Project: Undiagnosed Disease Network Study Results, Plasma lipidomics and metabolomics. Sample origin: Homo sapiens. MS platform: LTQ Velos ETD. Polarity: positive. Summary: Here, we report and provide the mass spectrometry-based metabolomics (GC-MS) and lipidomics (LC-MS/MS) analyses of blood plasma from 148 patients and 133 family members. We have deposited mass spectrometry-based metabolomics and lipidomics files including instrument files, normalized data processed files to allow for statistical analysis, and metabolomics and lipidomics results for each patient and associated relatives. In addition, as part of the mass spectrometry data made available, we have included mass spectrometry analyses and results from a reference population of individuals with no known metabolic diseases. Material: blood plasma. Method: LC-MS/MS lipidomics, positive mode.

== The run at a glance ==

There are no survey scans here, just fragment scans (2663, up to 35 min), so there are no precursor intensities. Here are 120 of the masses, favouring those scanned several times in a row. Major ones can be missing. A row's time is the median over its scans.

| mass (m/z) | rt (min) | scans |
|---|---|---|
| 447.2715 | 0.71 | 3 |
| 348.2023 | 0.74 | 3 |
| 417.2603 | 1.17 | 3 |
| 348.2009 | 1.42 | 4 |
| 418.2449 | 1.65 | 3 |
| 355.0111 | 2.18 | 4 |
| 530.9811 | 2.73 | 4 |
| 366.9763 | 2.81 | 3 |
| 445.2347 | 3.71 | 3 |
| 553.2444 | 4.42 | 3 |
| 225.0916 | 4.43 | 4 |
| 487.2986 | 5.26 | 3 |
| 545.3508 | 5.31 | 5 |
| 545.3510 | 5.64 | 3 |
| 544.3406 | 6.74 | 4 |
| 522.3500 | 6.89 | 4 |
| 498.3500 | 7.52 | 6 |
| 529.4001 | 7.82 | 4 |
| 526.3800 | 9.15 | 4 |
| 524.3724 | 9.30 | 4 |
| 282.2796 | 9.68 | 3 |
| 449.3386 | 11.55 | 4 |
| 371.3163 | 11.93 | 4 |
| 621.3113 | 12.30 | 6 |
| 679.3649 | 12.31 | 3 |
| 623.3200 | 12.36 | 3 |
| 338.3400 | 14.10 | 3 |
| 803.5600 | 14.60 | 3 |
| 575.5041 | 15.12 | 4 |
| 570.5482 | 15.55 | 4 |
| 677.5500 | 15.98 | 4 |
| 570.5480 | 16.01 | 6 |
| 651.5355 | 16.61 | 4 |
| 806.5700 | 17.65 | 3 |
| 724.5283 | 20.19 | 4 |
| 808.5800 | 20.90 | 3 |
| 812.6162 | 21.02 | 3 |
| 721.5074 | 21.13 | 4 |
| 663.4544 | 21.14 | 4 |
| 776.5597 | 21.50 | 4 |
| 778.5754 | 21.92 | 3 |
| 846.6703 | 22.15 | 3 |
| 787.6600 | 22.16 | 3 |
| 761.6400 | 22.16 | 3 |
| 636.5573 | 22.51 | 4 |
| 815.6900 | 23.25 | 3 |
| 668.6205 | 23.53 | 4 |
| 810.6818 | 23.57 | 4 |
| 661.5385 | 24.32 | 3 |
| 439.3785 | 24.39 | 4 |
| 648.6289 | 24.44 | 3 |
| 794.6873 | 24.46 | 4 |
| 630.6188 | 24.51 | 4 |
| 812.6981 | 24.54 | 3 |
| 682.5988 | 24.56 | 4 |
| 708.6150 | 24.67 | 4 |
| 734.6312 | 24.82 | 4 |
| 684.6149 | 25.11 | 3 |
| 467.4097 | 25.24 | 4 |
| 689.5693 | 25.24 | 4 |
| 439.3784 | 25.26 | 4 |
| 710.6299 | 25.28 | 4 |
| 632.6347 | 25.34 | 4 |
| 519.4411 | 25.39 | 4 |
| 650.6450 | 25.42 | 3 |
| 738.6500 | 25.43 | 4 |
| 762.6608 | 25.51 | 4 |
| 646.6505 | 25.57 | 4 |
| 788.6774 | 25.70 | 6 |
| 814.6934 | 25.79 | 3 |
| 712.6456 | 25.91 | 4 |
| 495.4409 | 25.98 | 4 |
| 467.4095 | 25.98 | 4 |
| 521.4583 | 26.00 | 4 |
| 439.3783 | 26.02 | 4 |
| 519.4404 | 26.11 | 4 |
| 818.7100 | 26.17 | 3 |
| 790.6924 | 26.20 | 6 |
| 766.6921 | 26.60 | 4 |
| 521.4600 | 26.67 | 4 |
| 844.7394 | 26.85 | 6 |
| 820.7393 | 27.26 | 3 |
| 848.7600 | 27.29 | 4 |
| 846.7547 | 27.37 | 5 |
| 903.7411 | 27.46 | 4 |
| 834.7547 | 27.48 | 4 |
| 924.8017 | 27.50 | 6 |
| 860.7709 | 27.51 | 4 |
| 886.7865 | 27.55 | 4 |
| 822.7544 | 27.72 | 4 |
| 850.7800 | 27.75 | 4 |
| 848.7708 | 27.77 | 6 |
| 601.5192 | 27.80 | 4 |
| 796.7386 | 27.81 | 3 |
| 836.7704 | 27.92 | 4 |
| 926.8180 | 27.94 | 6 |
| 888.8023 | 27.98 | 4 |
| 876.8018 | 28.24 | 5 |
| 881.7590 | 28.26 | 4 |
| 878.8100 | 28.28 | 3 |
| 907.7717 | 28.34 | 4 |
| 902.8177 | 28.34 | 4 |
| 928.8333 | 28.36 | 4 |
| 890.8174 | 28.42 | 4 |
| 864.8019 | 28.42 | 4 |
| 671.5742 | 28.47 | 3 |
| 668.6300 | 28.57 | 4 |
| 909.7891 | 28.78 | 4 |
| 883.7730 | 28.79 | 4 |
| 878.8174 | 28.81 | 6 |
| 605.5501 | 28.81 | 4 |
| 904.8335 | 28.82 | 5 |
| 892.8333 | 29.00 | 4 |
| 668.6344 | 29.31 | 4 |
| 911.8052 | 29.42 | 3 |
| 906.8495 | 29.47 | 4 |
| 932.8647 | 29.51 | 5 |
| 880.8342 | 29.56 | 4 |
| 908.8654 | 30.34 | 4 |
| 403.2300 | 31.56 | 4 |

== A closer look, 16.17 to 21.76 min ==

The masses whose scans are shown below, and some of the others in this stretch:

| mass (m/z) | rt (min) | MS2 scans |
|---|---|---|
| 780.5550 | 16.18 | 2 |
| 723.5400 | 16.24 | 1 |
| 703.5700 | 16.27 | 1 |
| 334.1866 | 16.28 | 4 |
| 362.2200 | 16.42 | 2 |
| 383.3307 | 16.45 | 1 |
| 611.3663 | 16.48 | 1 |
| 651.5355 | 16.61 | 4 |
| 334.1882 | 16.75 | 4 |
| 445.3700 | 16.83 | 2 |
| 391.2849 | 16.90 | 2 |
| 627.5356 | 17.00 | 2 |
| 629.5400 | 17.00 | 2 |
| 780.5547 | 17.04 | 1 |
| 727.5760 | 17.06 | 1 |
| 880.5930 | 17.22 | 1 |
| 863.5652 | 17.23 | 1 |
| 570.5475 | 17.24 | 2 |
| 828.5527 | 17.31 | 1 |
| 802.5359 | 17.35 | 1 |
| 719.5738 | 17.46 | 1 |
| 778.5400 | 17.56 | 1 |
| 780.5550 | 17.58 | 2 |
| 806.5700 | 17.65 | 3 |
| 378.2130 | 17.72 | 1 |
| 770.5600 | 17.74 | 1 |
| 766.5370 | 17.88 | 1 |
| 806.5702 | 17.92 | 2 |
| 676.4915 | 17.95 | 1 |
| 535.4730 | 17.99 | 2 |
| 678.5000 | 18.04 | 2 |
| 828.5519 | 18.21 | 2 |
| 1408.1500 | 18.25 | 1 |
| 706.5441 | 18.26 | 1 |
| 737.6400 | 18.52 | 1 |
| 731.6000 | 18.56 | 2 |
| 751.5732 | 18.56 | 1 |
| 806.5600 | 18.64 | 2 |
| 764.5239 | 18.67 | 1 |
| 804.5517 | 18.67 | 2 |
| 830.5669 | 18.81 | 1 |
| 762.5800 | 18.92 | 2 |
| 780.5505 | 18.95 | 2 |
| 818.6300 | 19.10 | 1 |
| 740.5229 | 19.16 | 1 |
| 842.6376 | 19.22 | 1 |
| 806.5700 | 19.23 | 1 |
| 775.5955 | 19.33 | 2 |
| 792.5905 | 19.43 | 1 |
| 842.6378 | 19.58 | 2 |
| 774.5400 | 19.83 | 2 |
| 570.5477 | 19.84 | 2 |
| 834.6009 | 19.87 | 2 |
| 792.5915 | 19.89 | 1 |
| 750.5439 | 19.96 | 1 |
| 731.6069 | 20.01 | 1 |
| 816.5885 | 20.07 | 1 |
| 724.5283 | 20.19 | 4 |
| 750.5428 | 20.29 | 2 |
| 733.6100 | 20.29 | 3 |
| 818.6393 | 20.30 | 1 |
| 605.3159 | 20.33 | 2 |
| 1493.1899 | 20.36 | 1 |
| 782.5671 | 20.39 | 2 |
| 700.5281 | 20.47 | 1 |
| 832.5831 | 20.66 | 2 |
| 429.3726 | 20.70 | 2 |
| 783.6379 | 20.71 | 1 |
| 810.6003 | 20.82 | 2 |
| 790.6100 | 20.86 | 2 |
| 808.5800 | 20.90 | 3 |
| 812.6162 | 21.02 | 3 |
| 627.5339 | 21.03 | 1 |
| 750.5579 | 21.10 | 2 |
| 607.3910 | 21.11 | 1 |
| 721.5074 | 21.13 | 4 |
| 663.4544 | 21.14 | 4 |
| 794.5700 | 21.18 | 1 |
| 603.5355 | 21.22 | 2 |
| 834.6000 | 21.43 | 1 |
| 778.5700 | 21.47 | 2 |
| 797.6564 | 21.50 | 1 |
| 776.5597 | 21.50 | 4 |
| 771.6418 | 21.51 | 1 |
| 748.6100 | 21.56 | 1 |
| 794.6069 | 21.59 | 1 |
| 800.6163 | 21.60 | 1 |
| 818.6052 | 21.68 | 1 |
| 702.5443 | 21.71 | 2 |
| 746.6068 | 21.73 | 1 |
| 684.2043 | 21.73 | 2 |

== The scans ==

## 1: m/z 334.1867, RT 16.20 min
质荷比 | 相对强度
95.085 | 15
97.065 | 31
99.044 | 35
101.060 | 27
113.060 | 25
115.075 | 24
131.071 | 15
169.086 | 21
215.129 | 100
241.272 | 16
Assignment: Best ion formula, uncertain: C15H28NO7+. The call may need more than this one scan.
Peak assignments: 95.085: C7H11+ | 97.065: C6H9O+ | 99.044: C5H7O2+ | 101.060: C5H9O2+ | 113.060: C6H9O2+ | 115.075: C6H11O2+ | 131.071: C6H11O3+ | 169.086: C9H13O3+ | 215.129: C11H19O4+

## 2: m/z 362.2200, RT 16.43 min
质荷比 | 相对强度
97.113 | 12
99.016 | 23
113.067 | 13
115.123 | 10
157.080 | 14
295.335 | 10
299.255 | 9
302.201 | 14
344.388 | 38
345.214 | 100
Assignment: Small ions: 115.123 C6H15N2+. No confident formula. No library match.

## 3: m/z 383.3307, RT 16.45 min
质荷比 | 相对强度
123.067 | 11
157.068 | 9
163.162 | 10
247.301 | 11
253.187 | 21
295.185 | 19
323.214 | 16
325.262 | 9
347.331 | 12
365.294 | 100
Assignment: Best ion formula, uncertain: C27H43O+. This scan alone may not settle the call.

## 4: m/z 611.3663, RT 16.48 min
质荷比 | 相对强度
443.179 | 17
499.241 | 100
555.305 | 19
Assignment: Best ion formula, uncertain: C40H52O3P+. Class: Benzene and substituted derivatives.
Possible structures for C40H51O3P [M+H]+ (probability): 10% CC(C)(C)c1ccc(OP(Oc2ccc(-c3ccccc3)cc2)Oc2ccc(C(C)(C)C)cc2C(C)(C)C)c(C(C)(C)C)c1 (in silico) | 90% other
Peak assignments: 443.179: C28H28O3P+ | 499.241: C32H36O3P+ | 555.305: C36H44O3P+ (loss of C4H8)

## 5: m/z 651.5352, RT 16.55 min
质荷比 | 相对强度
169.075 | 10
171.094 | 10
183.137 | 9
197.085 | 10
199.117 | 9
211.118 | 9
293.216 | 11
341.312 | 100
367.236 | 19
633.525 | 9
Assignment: Ion formula C43H71O4+; adduct and structure open. This scan alone may not settle the call.

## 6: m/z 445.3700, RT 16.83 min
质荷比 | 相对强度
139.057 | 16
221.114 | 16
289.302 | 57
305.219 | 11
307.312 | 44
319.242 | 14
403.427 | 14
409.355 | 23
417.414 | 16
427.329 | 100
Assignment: Ion formula C29H49O3+; adduct and structure open. This scan alone may not settle the call. Some main peaks are unassigned, so the spectrum may be mixed.

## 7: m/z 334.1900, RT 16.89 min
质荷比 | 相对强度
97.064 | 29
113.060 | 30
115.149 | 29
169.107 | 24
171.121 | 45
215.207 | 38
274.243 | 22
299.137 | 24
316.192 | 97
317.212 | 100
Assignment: Small ions: 113.060 C6H9O2+. No confident formula. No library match.

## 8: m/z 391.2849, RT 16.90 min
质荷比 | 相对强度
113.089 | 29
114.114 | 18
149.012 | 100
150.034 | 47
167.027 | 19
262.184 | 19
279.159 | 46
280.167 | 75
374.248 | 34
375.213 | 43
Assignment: Best ion formula, uncertain: C24H39O4+. Some main peaks are unassigned, so the spectrum may be mixed.

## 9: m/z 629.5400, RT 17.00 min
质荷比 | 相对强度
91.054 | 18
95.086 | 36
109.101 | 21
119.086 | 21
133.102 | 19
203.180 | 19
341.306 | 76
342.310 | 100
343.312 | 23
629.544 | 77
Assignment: Small ions: 133.102 C10H13+, 119.086 C9H11+, 109.101 C8H13+, 95.086 C7H11+, 91.054 C7H7+. No confident formula. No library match.

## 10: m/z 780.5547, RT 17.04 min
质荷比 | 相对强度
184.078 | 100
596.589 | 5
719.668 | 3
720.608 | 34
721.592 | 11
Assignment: Best ion formula, uncertain: C44H79NO8P+. This scan alone may not settle the call. Some main peaks are unassigned, so the spectrum may be mixed.

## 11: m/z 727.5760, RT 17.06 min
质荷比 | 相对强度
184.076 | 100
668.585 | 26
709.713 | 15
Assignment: Ion C41H80N2O6P+, likely [M+H]+ of C41H79N2O6P; structure open. Class: Sphingolipids.
Peak assignments: 184.076: C12H10NO+

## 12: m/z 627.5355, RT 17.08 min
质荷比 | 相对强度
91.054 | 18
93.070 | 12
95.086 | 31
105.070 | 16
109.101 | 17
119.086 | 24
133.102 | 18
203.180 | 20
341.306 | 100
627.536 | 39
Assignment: Best ion formula, uncertain: C41H71O4+.
Peak assignments: 91.054: C7H7+ | 93.070: C7H9+ | 95.086: C7H11+ | 105.070: C8H9+ | 109.101: C8H13+ | 119.086: C9H11+ | 133.102: C10H13+ | 203.180: C15H23+ | 341.306: C21H41O3+ | 627.536: precursor

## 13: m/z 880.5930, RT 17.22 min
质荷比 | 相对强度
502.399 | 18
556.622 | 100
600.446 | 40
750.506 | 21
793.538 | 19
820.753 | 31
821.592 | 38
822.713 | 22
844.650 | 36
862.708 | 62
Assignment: Best ion formula, uncertain: C45H87NO13P+. This scan alone may not settle the call.

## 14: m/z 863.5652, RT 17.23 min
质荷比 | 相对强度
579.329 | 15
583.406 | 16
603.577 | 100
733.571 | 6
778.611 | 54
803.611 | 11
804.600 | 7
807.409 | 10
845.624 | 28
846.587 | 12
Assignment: Best ion formula, uncertain: C45H84O13P+. This scan alone may not settle the call.

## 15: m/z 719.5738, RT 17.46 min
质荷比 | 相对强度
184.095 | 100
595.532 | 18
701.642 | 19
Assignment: Best ion formula, uncertain: C39H80N2O7P+. This scan alone may not settle the call.

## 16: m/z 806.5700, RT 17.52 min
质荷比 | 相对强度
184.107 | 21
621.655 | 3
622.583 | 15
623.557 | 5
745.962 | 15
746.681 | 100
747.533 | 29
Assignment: Ion formula C46H81NO8P+; adduct and structure open. This scan alone may not settle the call. Some main peaks are unassigned, so the spectrum may be mixed.

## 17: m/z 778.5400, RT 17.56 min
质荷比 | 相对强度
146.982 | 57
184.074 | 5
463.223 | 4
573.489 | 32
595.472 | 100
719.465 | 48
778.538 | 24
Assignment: Best ion formula, uncertain: C42H78NNaO8P+. Class: Glycerophospholipids.
Peak assignments: 146.982: C2H5NaO4P+ | 573.489: C37H65O4+ | 719.465: C39H69NaO8P+ (loss of C3H9N) | 778.538: precursor

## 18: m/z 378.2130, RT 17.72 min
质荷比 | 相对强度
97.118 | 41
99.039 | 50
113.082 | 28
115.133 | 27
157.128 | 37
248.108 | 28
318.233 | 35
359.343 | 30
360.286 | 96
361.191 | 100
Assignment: Small ions: 113.082 C4H9N4+. No confident formula. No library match.

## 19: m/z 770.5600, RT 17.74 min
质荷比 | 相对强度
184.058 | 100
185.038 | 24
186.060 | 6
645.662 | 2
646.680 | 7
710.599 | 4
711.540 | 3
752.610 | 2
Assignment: Best ion formula, uncertain: C43H79NO8P+. The selected precursor is its M+2 isotope peak.

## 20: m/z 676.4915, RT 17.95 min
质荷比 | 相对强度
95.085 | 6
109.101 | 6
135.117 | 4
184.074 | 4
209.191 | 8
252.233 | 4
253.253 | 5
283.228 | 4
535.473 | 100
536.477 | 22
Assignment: phosphatidylethanolamine; PE 31:1; C36H70NO8P; [M+H]+.
Peak assignments: 95.085: C7H11+ | 109.101: C8H13+ | 135.117: C10H15+ | 209.191: C14H25O+ | 252.233: C16H30NO+ | 253.253: C17H33O+ | 283.228: C17H31O3+ | 535.473: C34H63O4+

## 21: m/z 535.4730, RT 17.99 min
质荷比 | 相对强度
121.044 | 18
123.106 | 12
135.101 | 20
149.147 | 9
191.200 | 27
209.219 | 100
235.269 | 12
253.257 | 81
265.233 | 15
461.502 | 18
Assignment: Best ion formula, uncertain: C34H63O4+. This scan alone may not settle the call.

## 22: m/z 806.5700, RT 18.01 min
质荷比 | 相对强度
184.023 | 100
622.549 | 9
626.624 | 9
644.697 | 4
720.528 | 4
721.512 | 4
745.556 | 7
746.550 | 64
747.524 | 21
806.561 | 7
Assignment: Ion C46H81NO8P+, likely [M+H]+ of C46H80NO8P; structure open. Class: Glycerophospholipids. This scan alone may not settle the call.
Peak assignments: 184.023: C7H6NO5+ | 626.624: C43H80NO+ | 745.556: C45H78O6P+ (loss of CH3NO2) | 746.550: C44H77NO6P+ (loss of C2H4O2) | 747.524: C43H74NO7P+•

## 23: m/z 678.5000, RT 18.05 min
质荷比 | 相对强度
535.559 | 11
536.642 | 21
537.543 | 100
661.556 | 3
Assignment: Likely inorganic or metal-containing ion. This scan alone may not settle the call.

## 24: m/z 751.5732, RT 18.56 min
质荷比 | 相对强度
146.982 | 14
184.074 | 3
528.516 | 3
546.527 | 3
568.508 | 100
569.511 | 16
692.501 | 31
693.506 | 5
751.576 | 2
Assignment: Ion C41H81N2NaO6P+, likely [M+Na]+ of C41H81N2O6P; structure open. Class: Sphingolipids.
Peak assignments: 146.982: C2H5NaO4P+ | 692.501: C38H72NNaO6P+ (loss of C3H9N) | 751.576: precursor

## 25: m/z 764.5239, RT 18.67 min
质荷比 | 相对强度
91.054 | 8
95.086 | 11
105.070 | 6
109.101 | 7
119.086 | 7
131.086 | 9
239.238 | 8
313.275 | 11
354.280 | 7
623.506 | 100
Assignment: PE 38:6, C43H74NO8P, [M+H]+; phosphatidylethanolamine by its class-specific fragments. Sum composition; the individual chains are not resolved.
Peak assignments: 91.054: C7H7+ | 95.086: C7H11+ | 105.070: C8H9+ | 109.101: C8H13+ | 119.086: C9H11+ | 131.086: C10H11+ | 239.238: C16H31O+ | 313.275: C19H37O3+ | 354.280: C24H36NO+ | 623.506: C41H67O4+

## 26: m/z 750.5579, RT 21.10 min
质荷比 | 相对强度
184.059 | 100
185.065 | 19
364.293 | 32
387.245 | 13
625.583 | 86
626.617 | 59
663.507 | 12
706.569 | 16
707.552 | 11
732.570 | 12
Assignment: Neutral losses: HNCO to 707.552, CO2 to 706.569. No confident formula. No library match.

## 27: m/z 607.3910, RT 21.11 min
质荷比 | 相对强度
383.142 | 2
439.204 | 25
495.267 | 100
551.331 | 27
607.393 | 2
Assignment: Ion C38H56O4P+, likely [M+H]+ of C38H55O4P; structure open.
Possible structures for C38H55O4P [M+H]+ (probability): 16% CC(C)(C)c1ccc(OP(=O)(Oc2ccc(C(C)(C)C)cc2C(C)(C)C)Oc2ccc(C(C)(C)C)cc2C(C)(C)C)cc1 (in silico) | 4% (2-tert-butylphenyl) bis(2,4-ditert-butylphenyl) phosphate, CC(C)(C)c1ccc(OP(=O)(Oc2ccccc2C(C)(C)C)Oc2ccc(C(C)(C)C)cc2C(C)(C)C)c(C(C)(C)C)c1 | 80% other
Peak assignments: 439.204: C26H32O4P+ | 495.267: C30H40O4P+ | 551.331: C34H48O4P+ (loss of C4H8) | 607.393: precursor

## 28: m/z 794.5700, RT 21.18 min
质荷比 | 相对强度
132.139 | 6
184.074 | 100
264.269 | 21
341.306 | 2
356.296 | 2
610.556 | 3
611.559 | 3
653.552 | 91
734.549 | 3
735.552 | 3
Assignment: Ion formula C45H81NO8P+; adduct and structure open. Class: Glycerophospholipids.
Peak assignments: 132.139: C7H18NO+ | 184.074: C5H15NO4P+ | 264.269: C18H34N+ | 653.552: C43H73O4+

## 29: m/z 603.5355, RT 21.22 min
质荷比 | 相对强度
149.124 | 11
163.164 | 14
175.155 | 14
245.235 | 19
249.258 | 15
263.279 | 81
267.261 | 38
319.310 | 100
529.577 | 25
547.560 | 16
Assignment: Ion formula C39H71O4+; adduct and structure open. This scan alone may not settle the call.

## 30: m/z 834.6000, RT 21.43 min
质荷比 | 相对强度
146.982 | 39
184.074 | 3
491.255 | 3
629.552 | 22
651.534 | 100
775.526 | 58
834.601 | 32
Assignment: Best ion formula, uncertain: C46H86NNaO8P+.
Peak assignments: 146.982: C2H5NaO4P+ | 629.552: C41H73O4+ | 775.526: C43H77NaO8P+ (loss of C3H9N) | 834.601: precursor

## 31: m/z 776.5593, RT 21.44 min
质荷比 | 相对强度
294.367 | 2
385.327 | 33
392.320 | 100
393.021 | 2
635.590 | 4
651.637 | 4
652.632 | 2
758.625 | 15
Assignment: Ion formula C45H79NO7P+; adduct and structure open. This scan alone may not settle the call.

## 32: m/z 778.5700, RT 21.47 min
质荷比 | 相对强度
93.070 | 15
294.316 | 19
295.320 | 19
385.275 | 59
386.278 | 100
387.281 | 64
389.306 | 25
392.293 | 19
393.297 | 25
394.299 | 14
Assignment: Small ions: 93.070 C7H9+. No confident formula. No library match.

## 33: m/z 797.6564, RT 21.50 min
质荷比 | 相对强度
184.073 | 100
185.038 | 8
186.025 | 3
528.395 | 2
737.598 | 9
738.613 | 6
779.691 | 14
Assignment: Precursor ion composition C46H90N2O6P+; no structure assigned.
Peak assignments: 184.073: C5H15NO4P+ | 737.598: C43H82N2O5P+ (loss of C3H8O)

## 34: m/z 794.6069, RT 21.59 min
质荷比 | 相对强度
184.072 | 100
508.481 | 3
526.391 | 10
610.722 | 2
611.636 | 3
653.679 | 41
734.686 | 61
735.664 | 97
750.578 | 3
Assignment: [M+H]+ of PC O-38:5, C46H84NO7P (rule-based lipid annotation).

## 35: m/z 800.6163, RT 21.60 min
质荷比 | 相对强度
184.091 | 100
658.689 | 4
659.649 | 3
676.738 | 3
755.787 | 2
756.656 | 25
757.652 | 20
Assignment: Best ion formula, uncertain: C45H87NO8P+. This scan alone may not settle the call. Some main peaks are unassigned, so the spectrum may be mixed.

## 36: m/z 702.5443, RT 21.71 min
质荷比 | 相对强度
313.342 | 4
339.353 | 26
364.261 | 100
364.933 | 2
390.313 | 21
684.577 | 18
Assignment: Ion C39H77NO7P+, likely [M+H]+ of C39H76NO7P; structure open. Class: Glycerophospholipids.
Peak assignments: 364.261: C18H39NO4P+ | 390.313: C21H45NO3P+

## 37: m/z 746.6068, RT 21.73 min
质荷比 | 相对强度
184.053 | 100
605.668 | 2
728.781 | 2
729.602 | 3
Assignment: Best ion formula, uncertain: C42H85NO7P+. Class: Glycerophospholipids.

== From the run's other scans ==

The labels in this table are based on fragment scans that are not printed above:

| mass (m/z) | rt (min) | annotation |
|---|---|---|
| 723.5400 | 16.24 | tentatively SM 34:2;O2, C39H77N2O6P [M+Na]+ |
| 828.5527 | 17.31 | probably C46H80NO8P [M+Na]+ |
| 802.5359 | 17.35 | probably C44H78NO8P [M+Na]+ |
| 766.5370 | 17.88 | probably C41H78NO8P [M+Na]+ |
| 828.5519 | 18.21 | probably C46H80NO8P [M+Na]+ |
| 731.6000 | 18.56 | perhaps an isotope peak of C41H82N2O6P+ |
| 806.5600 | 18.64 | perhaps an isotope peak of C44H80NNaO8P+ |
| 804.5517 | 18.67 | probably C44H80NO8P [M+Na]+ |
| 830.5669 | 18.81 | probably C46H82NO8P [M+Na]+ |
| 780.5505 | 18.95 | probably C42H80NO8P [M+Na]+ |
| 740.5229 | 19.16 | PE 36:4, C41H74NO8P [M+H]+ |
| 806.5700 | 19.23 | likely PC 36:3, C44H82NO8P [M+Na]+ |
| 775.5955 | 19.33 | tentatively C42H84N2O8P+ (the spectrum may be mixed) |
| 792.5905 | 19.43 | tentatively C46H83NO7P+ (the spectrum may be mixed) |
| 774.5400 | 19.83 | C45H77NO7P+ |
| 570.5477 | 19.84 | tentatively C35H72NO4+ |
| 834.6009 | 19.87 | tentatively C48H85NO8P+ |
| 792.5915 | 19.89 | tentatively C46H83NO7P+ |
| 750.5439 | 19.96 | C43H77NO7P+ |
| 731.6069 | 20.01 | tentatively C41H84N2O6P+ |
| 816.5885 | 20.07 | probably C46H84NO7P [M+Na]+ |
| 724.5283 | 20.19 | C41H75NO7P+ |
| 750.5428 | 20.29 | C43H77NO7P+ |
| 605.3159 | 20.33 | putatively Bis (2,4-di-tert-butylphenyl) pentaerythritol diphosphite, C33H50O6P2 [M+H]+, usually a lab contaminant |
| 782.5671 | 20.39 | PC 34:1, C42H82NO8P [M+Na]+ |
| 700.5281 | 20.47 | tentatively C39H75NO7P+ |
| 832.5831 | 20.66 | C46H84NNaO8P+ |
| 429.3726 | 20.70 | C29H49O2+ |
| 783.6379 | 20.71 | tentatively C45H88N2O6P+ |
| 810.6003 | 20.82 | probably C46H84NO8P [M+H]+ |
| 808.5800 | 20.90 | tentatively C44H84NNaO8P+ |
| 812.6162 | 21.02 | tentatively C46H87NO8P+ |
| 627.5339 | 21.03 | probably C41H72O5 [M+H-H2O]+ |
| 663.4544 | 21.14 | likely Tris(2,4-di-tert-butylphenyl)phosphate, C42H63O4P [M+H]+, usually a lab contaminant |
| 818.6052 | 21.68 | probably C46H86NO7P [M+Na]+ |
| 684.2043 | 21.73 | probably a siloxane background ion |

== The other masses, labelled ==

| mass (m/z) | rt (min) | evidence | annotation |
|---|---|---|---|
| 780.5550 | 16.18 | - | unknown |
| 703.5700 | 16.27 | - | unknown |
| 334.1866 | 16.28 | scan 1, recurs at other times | tentatively C15H28NO7+ (perhaps background, or a peak's tail) |
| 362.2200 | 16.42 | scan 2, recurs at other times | unknown (perhaps background, or a peak's tail) |
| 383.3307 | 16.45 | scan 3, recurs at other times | tentatively C27H43O+ (perhaps background, or a peak's tail) |
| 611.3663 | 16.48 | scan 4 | tentatively C40H52O3P+ |
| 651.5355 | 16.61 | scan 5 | probably C43H71O4+ |
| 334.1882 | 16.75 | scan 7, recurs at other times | unknown (perhaps background, or a peak's tail) |
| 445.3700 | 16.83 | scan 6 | probably C29H49O3+ (the spectrum may be mixed) |
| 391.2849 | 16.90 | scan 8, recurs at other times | tentatively C24H39O4+ (the spectrum may be mixed) (perhaps background, or a peak's tail) |
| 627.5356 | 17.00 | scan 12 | tentatively C41H71O4+ |
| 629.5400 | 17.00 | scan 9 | unknown |
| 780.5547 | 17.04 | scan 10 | tentatively C44H79NO8P+ (the spectrum may be mixed) |
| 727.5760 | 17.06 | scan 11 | probably C41H79N2O6P [M+H]+ |
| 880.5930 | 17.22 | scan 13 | tentatively C45H87NO13P+ |
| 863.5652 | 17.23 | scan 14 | tentatively C45H84O13P+ |
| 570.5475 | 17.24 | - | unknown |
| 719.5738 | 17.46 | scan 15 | tentatively C39H80N2O7P+ |
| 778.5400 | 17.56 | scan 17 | tentatively C42H78NNaO8P+ |
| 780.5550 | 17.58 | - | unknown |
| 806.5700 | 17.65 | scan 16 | probably C46H81NO8P+ (the spectrum may be mixed) |
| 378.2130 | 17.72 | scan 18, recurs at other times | unknown (perhaps background, or a peak's tail) |
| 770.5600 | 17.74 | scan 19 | perhaps an isotope peak of C43H79NO8P+ |
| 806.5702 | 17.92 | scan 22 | probably C46H80NO8P [M+H]+ |
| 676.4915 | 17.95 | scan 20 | PE 31:1, C36H70NO8P [M+H]+ |
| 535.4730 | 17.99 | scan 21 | tentatively C34H63O4+ |
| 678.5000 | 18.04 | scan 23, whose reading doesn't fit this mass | unknown |
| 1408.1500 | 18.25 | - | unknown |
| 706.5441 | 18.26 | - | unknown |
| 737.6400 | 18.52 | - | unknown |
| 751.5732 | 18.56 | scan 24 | probably C41H81N2O6P [M+Na]+ |
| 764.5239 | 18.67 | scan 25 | PE 38:6, C43H74NO8P [M+H]+ |
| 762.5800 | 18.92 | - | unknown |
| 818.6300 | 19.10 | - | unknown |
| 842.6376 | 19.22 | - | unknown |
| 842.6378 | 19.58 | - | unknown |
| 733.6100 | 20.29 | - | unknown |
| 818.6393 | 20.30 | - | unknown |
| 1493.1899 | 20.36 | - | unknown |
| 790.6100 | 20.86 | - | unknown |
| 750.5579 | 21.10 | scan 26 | unknown |
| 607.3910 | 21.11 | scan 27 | probably C38H55O4P [M+H]+ |
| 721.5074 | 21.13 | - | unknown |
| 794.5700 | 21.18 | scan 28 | C45H81NO8P+ |
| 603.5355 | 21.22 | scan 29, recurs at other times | probably C39H71O4+ (perhaps background, or a peak's tail) |
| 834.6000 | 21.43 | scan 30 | tentatively C46H86NNaO8P+ |
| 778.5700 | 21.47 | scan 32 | unknown |
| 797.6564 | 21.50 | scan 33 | C46H90N2O6P+ |
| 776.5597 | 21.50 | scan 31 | probably C45H79NO7P+ |
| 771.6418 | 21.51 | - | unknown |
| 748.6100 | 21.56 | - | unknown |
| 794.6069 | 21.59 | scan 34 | PC O-38:5, C46H84NO7P [M+H]+ |
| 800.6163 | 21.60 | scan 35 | tentatively C45H87NO8P+ (the spectrum may be mixed) |
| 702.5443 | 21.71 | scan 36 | probably C39H76NO7P [M+H]+ |
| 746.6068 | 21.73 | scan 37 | tentatively C42H85NO7P+ |